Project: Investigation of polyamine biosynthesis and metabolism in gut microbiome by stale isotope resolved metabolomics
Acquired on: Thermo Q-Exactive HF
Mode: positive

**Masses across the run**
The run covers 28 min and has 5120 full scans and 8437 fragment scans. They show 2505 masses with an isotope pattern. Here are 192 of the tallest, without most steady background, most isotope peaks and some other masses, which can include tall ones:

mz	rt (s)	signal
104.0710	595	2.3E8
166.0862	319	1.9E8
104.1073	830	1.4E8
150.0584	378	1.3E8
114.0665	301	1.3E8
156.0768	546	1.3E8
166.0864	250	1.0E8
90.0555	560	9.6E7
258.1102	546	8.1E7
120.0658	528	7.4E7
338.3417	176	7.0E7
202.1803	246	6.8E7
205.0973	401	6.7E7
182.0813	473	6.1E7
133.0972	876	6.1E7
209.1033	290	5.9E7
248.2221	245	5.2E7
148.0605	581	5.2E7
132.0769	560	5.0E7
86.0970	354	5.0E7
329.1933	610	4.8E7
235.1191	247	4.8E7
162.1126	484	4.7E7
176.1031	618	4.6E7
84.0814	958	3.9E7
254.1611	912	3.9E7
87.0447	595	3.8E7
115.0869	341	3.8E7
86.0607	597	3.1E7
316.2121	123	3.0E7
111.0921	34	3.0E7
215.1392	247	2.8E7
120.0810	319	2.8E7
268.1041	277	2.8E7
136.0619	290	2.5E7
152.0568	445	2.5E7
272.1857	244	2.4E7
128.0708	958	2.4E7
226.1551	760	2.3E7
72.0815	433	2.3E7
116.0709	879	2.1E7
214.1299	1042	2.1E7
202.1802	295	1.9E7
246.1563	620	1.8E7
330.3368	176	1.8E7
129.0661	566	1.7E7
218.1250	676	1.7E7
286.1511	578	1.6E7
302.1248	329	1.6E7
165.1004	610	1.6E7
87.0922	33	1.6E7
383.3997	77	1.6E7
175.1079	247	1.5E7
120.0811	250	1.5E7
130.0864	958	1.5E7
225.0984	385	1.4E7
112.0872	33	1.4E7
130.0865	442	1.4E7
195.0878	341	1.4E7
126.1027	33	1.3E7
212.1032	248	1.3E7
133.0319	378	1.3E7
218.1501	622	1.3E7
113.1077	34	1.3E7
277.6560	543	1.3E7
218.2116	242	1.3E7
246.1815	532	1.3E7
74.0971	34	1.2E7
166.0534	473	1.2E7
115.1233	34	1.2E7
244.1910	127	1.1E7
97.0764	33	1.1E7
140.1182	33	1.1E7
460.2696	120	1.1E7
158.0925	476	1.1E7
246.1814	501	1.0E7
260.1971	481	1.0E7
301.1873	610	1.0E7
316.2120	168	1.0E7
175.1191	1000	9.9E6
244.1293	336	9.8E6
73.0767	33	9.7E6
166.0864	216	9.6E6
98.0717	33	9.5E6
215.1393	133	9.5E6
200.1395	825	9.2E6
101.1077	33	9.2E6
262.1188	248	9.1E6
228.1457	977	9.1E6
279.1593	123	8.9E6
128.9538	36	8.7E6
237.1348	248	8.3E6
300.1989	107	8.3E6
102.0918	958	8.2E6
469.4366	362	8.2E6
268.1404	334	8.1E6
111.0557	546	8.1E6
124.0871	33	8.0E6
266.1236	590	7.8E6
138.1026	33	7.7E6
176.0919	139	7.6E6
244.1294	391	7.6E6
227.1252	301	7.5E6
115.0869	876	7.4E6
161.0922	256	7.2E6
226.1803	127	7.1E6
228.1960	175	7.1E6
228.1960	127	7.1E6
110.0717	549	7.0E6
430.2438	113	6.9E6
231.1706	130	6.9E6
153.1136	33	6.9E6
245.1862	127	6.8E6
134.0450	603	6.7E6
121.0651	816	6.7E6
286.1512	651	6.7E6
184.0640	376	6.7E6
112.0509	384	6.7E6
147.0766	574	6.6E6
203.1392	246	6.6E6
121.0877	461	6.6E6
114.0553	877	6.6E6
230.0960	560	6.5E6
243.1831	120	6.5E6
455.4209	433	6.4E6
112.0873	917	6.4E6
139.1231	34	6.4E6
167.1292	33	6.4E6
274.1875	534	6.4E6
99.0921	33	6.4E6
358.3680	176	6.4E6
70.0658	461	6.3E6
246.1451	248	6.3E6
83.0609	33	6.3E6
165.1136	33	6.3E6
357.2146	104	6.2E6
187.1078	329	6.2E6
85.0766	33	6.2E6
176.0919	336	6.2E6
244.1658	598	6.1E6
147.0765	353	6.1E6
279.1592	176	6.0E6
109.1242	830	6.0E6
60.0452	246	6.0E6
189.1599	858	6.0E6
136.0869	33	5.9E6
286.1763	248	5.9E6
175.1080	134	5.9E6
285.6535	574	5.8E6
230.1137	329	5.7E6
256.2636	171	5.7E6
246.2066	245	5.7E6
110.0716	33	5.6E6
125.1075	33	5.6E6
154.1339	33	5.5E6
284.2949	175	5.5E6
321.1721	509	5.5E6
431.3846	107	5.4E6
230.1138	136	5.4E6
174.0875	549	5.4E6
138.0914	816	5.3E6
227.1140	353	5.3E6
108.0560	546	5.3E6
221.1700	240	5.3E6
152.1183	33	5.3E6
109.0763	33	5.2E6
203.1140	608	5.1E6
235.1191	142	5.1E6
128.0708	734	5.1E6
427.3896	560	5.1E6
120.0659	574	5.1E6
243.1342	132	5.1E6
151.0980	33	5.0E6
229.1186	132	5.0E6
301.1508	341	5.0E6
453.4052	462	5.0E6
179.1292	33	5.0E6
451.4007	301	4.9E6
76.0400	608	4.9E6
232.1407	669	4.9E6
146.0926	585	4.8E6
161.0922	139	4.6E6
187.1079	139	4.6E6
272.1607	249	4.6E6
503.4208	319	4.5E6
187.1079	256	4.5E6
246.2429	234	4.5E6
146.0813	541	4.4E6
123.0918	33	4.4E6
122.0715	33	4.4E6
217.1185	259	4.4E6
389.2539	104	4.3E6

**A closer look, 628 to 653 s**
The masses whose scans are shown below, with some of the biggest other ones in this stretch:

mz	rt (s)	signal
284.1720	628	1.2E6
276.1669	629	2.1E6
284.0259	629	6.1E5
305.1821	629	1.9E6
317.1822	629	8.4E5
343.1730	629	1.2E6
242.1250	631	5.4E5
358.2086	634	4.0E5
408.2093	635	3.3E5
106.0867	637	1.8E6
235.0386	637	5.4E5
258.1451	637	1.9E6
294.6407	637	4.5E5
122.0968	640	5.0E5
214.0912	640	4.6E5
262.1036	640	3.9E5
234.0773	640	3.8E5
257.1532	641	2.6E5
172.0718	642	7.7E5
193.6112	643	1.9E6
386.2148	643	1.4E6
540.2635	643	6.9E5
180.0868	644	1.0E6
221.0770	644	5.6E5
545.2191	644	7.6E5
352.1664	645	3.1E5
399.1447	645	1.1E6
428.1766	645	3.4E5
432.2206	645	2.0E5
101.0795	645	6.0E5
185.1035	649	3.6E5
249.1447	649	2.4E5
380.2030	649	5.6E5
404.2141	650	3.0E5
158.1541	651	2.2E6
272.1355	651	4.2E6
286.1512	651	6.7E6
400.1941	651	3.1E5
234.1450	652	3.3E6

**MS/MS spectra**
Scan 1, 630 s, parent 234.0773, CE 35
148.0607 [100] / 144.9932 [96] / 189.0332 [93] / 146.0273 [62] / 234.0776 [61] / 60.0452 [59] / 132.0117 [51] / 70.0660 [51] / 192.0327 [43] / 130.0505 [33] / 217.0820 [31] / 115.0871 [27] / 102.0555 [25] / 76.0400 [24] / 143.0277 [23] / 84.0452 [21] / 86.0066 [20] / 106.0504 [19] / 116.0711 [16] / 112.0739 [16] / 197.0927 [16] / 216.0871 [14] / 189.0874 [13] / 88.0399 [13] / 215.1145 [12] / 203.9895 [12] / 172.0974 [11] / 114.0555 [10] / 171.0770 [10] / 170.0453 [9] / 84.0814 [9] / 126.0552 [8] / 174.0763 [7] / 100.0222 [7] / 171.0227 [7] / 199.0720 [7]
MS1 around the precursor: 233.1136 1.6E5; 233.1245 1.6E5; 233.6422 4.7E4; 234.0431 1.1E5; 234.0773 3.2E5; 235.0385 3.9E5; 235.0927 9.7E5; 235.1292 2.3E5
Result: Ion formula C7H17NNaO4S+; adduct and structure open. This ion alone may not settle the call. (p = 0.98).
Peak assignments: 60.0452 C2H6NO+ | 70.0660 C4H8N+ | 76.0400 C2H6NO2+ | 84.0452 C4H6NO+ | 84.0814 C5H10N+ | 86.0066 C3H4NS+ | 88.0399 C3H6NO2+ | 100.0222 C4H6NS+ | 102.0555 C4H8NO2+ | 106.0504 C3H8NO3+ | 112.0739 C4H11NNaO+ | 114.0555 C5H8NO2+ | 116.0711 C5H10NO2+ | 126.0552 C6H8NO2+ | 130.0505 C5H8NO3+ | 132.0117 C4H6NO2S+ | 144.9932 C3H6NaO3S+ (loss of C4H11NO) | 146.0273 C5H8NO2S+ | 148.0607 C5H10NO4+ | 234.0776 precursor

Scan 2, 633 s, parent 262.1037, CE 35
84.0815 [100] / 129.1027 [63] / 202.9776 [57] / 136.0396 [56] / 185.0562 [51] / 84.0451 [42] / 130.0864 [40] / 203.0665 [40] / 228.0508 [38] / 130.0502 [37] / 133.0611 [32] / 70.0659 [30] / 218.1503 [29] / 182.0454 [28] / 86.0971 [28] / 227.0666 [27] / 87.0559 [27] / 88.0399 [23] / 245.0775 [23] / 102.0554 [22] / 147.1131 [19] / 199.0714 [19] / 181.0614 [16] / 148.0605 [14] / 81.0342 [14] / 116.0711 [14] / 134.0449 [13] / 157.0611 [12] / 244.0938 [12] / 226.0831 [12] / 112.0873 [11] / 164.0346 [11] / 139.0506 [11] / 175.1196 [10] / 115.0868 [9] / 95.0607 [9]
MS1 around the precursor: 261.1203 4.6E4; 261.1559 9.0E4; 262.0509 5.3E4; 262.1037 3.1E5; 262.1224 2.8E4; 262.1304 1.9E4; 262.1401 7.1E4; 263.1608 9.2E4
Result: Ion C9H16N3O6+, likely [M+H]+ of C9H15N3O6; structure open. (p = 0.98).
Peak assignments: 70.0659 C4H8N+ | 81.0342 C5H5O+ | 84.0451 C4H6NO+ | 84.0815 C5H10N+ | 86.0971 C5H12N+ | 87.0559 C3H7N2O+ | 88.0399 C3H6NO2+ | 95.0607 C5H7N2+ | 102.0554 C4H8NO2+ | 112.0873 C5H10N3+ | 115.0868 C5H11N2O+ | 116.0711 C5H10NO2+ | 129.1027 C6H13N2O+ | 130.0502 C5H8NO3+ | 130.0864 C6H12NO2+ | 133.0611 C4H9N2O3+ | 134.0449 C4H8NO4+ | 136.0396 C7H6NO2+ | 139.0506 C6H7N2O2+ | 147.1131 C6H15N2O2+ | 148.0605 C5H10NO4+ | 157.0611 C6H9N2O3+ | 164.0346 C8H6NO3+ | 181.0614 C8H9N2O3+ | 182.0454 C8H8NO4+ | 185.0562 C7H9N2O4+ (loss of C2H7NO2) | 199.0714 C8H11N2O4+ (loss of CH5NO2) | 203.0665 C7H11N2O5+ (loss of C2H5NO) | 226.0831 C9H12N3O4+ (loss of 2 H2O) | 227.0666 C9H11N2O5+ (loss of H2O + NH3) | 244.0938 C9H14N3O5+ (loss of H2O) | 245.0775 C9H13N2O6+ (loss of NH3)
Structure candidates for C9H15N3O6 [M+H]+, most likely first: aspartylglutamine, NC(=O)CCC(NC(=O)C(N)CC(=O)O)C(=O)O (0.11) | Asn-Glu, NC(=O)CC(N)C(=O)NC(CCC(=O)O)C(=O)O (0.06) | glu-asn, NC(=O)CC(NC(=O)C(N)CCC(=O)O)C(=O)O (0.04) | not listed (0.79)

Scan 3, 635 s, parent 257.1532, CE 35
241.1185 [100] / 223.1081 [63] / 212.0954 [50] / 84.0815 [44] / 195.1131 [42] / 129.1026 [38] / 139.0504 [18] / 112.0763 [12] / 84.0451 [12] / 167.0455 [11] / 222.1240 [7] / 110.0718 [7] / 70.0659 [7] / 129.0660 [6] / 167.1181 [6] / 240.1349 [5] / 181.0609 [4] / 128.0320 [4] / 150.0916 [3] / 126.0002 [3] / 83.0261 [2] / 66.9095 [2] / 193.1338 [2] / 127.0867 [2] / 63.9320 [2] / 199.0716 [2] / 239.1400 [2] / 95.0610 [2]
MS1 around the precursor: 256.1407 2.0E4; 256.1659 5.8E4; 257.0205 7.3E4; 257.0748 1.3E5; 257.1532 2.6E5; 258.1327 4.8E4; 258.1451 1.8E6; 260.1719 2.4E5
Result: Precursor loses C2H7N to 212.0954. By mass alone: 110.0718 C5H8N3+, 84.0815 C5H10N+, 70.0659 C4H8N+. Often a marker: 84.0815 (lysine or pipecolate immonium); isomers are possible.

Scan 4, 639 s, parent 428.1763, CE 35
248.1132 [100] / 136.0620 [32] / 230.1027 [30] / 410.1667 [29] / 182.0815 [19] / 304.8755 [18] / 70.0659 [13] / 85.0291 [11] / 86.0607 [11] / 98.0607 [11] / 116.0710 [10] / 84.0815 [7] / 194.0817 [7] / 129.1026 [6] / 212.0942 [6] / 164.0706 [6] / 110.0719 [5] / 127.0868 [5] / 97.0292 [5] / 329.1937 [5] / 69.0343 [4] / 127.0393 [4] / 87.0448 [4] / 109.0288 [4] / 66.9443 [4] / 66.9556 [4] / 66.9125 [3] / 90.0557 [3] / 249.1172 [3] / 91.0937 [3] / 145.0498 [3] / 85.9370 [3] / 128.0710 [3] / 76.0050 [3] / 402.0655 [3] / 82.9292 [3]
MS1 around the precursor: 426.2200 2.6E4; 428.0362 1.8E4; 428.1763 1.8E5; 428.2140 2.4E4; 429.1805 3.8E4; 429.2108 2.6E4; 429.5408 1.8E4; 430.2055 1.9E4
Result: Ion C16H30NO12+, likely [M+H]+ of C16H29NO12; structure open. (p = 0.97).
Peak assignments: 69.0343 C4H5O+ | 70.0659 C4H8N+ | 84.0815 C5H10N+ | 85.0291 C4H5O2+ | 86.0607 C4H8NO+ | 97.0292 C5H5O2+ | 98.0607 C5H8NO+ | 116.0710 C5H10NO2+ | 127.0393 C6H7O3+ | 164.0706 C9H10NO2+ | 182.0815 C9H12NO3+ | 194.0817 C10H12NO3+ | 230.1027 C10H16NO5+ | 248.1132 C10H18NO6+ | 410.1667 C16H28NO11+ (loss of H2O)

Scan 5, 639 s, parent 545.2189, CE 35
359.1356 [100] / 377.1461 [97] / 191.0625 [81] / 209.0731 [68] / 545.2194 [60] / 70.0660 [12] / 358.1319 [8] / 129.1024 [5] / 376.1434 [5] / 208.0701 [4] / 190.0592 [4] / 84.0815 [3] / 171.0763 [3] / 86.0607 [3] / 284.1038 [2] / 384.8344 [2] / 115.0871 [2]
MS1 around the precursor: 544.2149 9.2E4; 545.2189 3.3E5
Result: By mass alone: 129.1024 C6H13N2O+, 70.0660 C4H8N+.

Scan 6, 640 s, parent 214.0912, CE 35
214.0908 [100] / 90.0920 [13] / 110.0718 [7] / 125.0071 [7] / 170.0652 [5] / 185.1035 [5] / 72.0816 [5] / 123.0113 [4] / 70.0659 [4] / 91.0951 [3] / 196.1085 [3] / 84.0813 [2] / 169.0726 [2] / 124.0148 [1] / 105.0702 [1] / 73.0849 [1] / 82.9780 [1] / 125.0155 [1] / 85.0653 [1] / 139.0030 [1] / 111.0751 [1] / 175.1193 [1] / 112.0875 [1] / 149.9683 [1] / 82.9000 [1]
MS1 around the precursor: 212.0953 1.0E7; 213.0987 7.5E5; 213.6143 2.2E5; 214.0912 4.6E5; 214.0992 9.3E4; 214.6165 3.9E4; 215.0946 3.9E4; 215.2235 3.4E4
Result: By mass alone: 105.0702 C8H9+, 90.0920 C4H12NO+, 85.0653 C5H9O+, 84.0813 C5H10N+, 72.0816 C4H10N+, 70.0659 C4H8N+. Often a marker: 84.0813 (lysine or pipecolate immonium), 70.0659 (proline immonium); isomers are possible.

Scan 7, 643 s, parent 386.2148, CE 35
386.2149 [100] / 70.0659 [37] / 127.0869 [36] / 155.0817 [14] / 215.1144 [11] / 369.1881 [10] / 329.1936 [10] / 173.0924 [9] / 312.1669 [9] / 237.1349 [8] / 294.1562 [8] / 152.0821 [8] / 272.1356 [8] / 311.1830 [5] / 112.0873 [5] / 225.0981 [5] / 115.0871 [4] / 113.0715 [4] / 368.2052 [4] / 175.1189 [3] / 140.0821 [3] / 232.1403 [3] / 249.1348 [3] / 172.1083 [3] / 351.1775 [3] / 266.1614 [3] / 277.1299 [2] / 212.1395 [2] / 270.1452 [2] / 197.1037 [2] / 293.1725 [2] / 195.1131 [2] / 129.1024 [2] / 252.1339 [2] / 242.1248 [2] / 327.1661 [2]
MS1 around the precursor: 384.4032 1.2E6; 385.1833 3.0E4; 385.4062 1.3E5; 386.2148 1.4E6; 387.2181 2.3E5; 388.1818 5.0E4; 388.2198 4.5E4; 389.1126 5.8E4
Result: Ion C15H28N7O5+, likely [M+H]+ of C15H27N7O5; structure open. (p = 0.98).
Peak assignments: 70.0659 C4H8N+ | 112.0873 C5H10N3+ | 113.0715 C5H9N2O+ | 115.0871 C5H11N2O+ | 127.0869 C6H11N2O+ | 129.1024 C6H13N2O+ | 140.0821 C6H10N3O+ | 152.0821 C7H10N3O+ | 155.0817 C7H11N2O2+ | 172.1083 C7H14N3O2+ | 173.0924 C7H13N2O3+ | 175.1189 C6H15N4O2+ | 195.1131 C10H15N2O2+ | 197.1037 C8H13N4O2+ | 212.1395 C10H18N3O2+ | 215.1144 C8H15N4O3+ | 225.0981 C7H11N7O2+• | 237.1349 C11H17N4O2+ | 242.1248 C9H16N5O3+ | 249.1348 C12H17N4O2+ | 266.1614 C12H20N5O2+ | 270.1452 C12H20N3O4+ | 272.1356 C10H18N5O4+ | 277.1299 C13H17N4O3+ | 293.1725 C13H21N6O2+ (loss of C2H7NO3) | 311.1830 C13H23N6O3+ (loss of C2H5NO2) | 312.1669 C13H22N5O4+ (loss of C2H6N2O) | 329.1936 C13H25N6O4+ (loss of C2H3NO) | 368.2052 C15H26N7O4+ (loss of H2O) | 386.2149 precursor

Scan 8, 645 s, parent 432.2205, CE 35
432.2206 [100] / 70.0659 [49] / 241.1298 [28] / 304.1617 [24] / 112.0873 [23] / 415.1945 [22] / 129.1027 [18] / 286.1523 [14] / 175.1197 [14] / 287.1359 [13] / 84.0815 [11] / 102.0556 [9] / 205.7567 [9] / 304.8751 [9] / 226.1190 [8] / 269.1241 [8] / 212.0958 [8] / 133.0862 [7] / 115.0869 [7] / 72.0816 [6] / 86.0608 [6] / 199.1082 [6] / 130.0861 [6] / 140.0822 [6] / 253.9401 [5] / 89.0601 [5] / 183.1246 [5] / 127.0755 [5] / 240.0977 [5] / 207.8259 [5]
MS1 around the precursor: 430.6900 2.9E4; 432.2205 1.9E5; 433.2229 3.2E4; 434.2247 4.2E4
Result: Ion formula probably C16H30N7O7+. The call may need more than this one scan. (p = 0.65).
Peak assignments: 70.0659 C4H8N+ | 72.0816 C4H10N+ | 84.0815 C5H10N+ | 86.0608 C4H8NO+ | 89.0601 C4H9O2+ | 102.0556 C4H8NO2+ | 112.0873 C5H10N3+ | 115.0869 C5H11N2O+ | 127.0755 C7H11O2+ | 129.1027 C6H13N2O+ | 130.0861 C6H12NO2+ | 133.0862 C6H13O3+ | 140.0822 C6H10N3O+ | 175.1197 C6H15N4O2+ | 183.1246 C8H15N4O+ | 199.1082 C9H15N2O3+ | 212.0958 C13H12N2O+• | 226.1190 C10H16N3O3+ | 240.0977 C8H12N6O3+• | 269.1241 C9H15N7O3+• | 286.1523 C11H20N5O4+ | 287.1359 C11H19N4O5+ | 415.1945 C16H27N6O7+ (loss of NH3) | 432.2206 precursor

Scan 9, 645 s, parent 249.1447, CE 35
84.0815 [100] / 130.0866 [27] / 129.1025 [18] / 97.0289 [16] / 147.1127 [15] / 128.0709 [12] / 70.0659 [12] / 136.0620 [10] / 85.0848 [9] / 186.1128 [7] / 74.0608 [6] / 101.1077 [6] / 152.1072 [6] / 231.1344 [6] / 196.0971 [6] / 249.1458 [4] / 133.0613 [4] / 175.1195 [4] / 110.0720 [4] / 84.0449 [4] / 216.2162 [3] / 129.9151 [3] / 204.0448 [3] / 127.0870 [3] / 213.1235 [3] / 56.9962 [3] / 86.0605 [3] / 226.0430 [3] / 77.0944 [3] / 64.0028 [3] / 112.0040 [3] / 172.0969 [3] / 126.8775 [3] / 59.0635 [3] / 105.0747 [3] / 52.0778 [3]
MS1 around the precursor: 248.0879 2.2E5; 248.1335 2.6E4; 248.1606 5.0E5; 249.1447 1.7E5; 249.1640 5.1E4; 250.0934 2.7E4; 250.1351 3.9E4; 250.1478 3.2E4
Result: Ion C10H21N2O5+, likely [M+H]+ of C10H20N2O5; structure open. (p = 0.86).
Peak assignments: 70.0659 C4H8N+ | 74.0608 C3H8NO+ | 84.0815 C5H10N+ | 97.0289 C5H5O2+ | 101.1077 C5H13N2+ | 128.0709 C6H10NO2+ | 129.1025 C6H13N2O+ | 130.0866 C6H12NO2+ | 147.1127 C6H15N2O2+ | 152.1072 C9H14NO+ | 186.1128 C9H16NO3+ (loss of CH5NO2) | 196.0971 C10H14NO3+ (loss of 2 H2O + NH3) | 231.1344 C10H19N2O4+ (loss of H2O) | 249.1458 precursor
Structure candidates for C10H20N2O5 [M+H]+, most likely first: NCCCCC(NC(=O)CC(O)CO)C(=O)O (in silico) (0.09) | CC(O)C(O)C(=O)NC(CCCCN)C(=O)O (in silico) (0.04) | not listed (0.87)

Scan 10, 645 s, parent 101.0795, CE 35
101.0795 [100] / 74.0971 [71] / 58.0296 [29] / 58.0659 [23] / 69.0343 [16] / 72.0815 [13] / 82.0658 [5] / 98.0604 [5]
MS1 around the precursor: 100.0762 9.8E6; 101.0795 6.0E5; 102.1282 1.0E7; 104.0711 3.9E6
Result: Unassigned.

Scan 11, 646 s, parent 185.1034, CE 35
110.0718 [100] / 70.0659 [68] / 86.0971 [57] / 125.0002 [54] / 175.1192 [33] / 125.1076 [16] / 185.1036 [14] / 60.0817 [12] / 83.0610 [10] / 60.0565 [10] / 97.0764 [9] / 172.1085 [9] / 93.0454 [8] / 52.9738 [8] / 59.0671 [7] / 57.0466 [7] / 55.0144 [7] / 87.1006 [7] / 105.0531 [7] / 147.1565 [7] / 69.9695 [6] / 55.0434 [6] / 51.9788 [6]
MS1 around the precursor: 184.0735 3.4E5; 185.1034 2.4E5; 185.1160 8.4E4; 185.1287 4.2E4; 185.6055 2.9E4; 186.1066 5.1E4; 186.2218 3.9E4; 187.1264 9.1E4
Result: Ion formula probably C7H13N4O2+. (p = 0.80).
Peak assignments: 60.0817 C3H10N+ | 70.0659 C4H8N+ | 83.0610 C4H7N2+ | 86.0971 C5H12N+ (loss of C2HN3O2) | 93.0454 C5H5N2+ (loss of C2H8N2O2) | 97.0764 C5H9N2+ (loss of C2H4N2O2) | 110.0718 C5H8N3+ (loss of C2H5NO2) | 185.1036 precursor

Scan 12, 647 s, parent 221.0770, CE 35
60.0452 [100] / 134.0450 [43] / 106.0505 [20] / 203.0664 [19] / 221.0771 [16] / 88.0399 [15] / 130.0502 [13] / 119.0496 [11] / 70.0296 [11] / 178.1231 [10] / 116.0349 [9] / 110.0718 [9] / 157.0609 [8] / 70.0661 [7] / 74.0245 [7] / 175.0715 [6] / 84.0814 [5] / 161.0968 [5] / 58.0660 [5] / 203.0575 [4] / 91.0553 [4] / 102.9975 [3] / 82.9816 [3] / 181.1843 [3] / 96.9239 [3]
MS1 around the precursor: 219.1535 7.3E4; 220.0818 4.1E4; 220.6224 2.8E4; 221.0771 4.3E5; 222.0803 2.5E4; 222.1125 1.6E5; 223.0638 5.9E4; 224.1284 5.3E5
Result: Ion C7H13N2O6+, likely [M+H]+ of C7H12N2O6; structure open. (p = 0.99).
Peak assignments: 58.0660 C3H8N+ | 60.0452 C2H6NO+ | 70.0296 C3H4NO+ | 70.0661 C4H8N+ | 74.0245 C2H4NO2+ | 84.0814 C5H10N+ | 88.0399 C3H6NO2+ | 106.0505 C3H8NO3+ | 116.0349 C4H6NO3+ | 130.0502 C5H8NO3+ (loss of C2H5NO3) | 134.0450 C4H8NO4+ (loss of C3H5NO2) | 157.0609 C6H9N2O3+ (loss of CH2O2 + H2O) | 175.0715 C6H11N2O4+ (loss of CH2O2) | 203.0664 C7H11N2O5+ (loss of H2O) | 221.0771 precursor

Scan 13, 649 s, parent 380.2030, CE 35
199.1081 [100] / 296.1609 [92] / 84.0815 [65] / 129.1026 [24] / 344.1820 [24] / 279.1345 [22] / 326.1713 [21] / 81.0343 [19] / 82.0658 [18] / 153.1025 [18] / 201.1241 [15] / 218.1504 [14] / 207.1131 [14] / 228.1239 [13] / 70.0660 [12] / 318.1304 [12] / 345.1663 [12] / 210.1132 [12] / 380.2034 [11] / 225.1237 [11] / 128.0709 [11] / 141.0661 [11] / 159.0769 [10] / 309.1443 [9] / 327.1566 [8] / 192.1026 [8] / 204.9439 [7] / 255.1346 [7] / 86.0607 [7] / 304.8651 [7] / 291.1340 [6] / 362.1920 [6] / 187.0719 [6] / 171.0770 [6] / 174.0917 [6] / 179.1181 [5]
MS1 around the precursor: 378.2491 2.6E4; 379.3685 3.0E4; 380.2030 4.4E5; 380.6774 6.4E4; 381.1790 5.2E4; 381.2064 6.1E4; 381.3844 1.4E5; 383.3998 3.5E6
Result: Ion C15H30N3O8+, likely [M+H]+ of C15H29N3O8; structure open. (p = 0.98).
Peak assignments: 70.0660 C4H8N+ | 81.0343 C5H5O+ | 82.0658 C5H8N+ | 84.0815 C5H10N+ | 86.0607 C4H8NO+ | 128.0709 C6H10NO2+ | 129.1026 C6H13N2O+ | 141.0661 C6H9N2O2+ | 153.1025 C8H13N2O+ | 159.0769 C6H11N2O3+ | 171.0770 C7H11N2O3+ | 174.0917 C11H12NO+ | 179.1181 C10H15N2O+ | 187.0719 C7H11N2O4+ | 192.1026 C11H14NO2+ | 199.1081 C9H15N2O3+ | 201.1241 C9H17N2O3+ | 207.1131 C11H15N2O2+ | 218.1504 C9H20N3O3+ | 228.1239 C11H18NO4+ | 255.1346 C12H19N2O4+ | 279.1345 C14H19N2O4+ | 296.1609 C14H22N3O4+ | 318.1304 C12H20N3O7+ | 326.1713 C15H24N3O5+ (loss of 3 H2O) | 327.1566 C15H23N2O6+ (loss of 2 H2O + NH3) | 344.1820 C15H26N3O6+ (loss of 2 H2O) | 345.1663 C15H25N2O7+ (loss of H2O + NH3) | 380.2034 precursor

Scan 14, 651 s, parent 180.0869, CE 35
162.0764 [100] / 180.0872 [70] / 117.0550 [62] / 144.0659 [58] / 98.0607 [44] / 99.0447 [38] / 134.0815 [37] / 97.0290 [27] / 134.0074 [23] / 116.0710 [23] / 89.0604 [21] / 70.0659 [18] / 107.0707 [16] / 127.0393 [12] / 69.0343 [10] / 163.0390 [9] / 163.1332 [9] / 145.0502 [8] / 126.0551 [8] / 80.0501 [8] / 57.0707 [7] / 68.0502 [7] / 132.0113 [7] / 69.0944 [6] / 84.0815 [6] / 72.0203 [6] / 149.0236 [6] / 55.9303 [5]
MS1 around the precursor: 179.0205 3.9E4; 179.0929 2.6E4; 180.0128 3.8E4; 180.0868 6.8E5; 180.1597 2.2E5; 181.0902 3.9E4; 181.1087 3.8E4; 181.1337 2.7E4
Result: Ion C6H14NO5+, likely [M+H]+ of C6H13NO5; structure open. (p = 0.98).
Peak assignments: 57.0707 C4H9+ | 68.0502 C4H6N+ | 69.0343 C4H5O+ | 70.0659 C4H8N+ | 80.0501 C5H6N+ | 84.0815 C5H10N+ (loss of CH4O5) | 89.0604 C4H9O2+ (loss of C2H5NO3) | 97.0290 C5H5O2+ | 98.0607 C5H8NO+ | 99.0447 C5H7O2+ | 107.0707 C4H11O3+ (loss of C2H3NO2) | 116.0710 C5H10NO2+ (loss of CH2O2 + H2O) | 117.0550 C5H9O3+ (loss of CH5NO2) | 126.0551 C6H8NO2+ (loss of 3 H2O) | 127.0393 C6H7O3+ (loss of 2 H2O + NH3) | 134.0815 C5H12NO3+ (loss of CH2O2) | 144.0659 C6H10NO3+ (loss of 2 H2O) | 145.0502 C6H9O4+ (loss of H2O + NH3) | 162.0764 C6H12NO4+ (loss of H2O) | 180.0872 precursor
Structure candidates for C6H13NO5 [M+H]+, most likely first: 2-amino-4,5-dihydroxy-4-(hydroxymethyl)pentanoic acid, NC(CC(O)(CO)CO)C(=O)O (0.04) | NC(C(=O)O)C(O)CC(O)CO (in silico) (0.03) | 2-amino-4,5,6-trihydroxyhexanoic acid, NC(CC(O)C(O)CO)C(=O)O (in silico) (0.03) | not listed (0.90)

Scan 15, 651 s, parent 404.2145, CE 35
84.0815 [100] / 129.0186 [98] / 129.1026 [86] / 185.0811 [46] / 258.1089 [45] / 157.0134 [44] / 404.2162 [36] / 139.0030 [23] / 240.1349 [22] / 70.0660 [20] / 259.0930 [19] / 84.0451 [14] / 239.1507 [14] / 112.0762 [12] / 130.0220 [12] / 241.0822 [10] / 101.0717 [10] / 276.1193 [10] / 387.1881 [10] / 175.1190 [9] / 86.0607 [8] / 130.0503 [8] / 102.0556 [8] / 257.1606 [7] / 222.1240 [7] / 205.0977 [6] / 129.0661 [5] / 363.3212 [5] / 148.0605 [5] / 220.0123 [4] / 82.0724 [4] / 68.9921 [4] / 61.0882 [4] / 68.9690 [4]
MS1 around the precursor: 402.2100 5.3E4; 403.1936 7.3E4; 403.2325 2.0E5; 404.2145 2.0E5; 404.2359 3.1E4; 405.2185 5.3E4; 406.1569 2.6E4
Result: Ion formula probably C16H30N5O7+. The call may need more than this one scan. (p = 0.79).
Peak assignments: 70.0660 C4H8N+ | 84.0451 C4H6NO+ | 84.0815 C5H10N+ | 86.0607 C4H8NO+ | 101.0717 C4H9N2O+ | 102.0556 C4H8NO2+ | 112.0762 C6H10NO+ | 129.0186 C5H5O4+ | 129.0661 C5H9N2O2+ | 129.1026 C6H13N2O+ | 130.0503 C5H8NO3+ | 148.0605 C5H10NO4+ | 157.0134 C6H5O5+ | 175.1190 C6H15N4O2+ | 185.0811 C9H13O4+ | 205.0977 C11H13N2O2+ | 222.1240 C11H16N3O2+ | 240.1349 C11H18N3O3+ | 241.0822 C10H13N2O5+ | 258.1089 C10H16N3O5+ | 259.0930 C10H15N2O6+ | 276.1193 C10H18N3O6+ | 387.1881 C16H27N4O7+ (loss of NH3) | 404.2162 precursor

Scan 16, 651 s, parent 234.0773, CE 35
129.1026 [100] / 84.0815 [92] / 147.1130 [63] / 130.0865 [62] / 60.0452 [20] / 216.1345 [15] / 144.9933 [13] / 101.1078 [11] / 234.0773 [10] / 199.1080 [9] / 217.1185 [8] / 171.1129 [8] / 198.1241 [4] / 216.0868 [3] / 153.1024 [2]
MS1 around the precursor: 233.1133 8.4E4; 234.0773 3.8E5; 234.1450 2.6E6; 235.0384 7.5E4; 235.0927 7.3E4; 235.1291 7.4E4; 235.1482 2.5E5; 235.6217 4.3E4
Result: Ion formula C7H17NNaO4S+; adduct and structure open. This ion alone may not settle the call. The spectrum may be mixed.

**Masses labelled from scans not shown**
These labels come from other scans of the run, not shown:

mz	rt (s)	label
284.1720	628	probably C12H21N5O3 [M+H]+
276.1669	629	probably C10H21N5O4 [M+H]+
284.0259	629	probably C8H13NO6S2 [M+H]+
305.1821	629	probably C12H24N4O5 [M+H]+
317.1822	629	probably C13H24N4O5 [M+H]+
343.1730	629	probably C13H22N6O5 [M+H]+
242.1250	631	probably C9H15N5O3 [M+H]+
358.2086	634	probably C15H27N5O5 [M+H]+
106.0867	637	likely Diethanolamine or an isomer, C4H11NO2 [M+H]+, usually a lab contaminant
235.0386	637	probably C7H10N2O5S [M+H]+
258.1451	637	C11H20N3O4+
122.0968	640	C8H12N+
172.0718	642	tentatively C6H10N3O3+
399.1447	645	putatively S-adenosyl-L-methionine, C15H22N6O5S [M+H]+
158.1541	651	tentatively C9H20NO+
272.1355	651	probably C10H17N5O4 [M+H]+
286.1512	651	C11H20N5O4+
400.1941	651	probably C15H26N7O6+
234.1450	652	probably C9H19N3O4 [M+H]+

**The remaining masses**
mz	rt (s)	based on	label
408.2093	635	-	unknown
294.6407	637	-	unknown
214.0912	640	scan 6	unknown
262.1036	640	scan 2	probably C9H15N3O6 [M+H]+
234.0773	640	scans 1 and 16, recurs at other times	probably C7H17NNaO4S+ (perhaps background, or a peak's tail)
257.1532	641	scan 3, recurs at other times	unknown (perhaps background, or a peak's tail)
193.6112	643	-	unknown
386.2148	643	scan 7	probably C15H27N7O5 [M+H]+
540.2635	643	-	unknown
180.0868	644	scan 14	probably C6H13NO5 [M+H]+
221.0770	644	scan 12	probably C7H12N2O6 [M+H]+
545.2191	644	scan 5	unknown
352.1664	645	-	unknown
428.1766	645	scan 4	probably C16H29NO12 [M+H]+
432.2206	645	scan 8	tentatively C16H30N7O7+
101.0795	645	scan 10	unknown
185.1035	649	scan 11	tentatively C7H13N4O2+
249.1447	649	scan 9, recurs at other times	probably C10H20N2O5 [M+H]+ (perhaps background, or a peak's tail)
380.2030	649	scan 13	probably C15H29N3O8 [M+H]+
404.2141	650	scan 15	tentatively C16H30N5O7+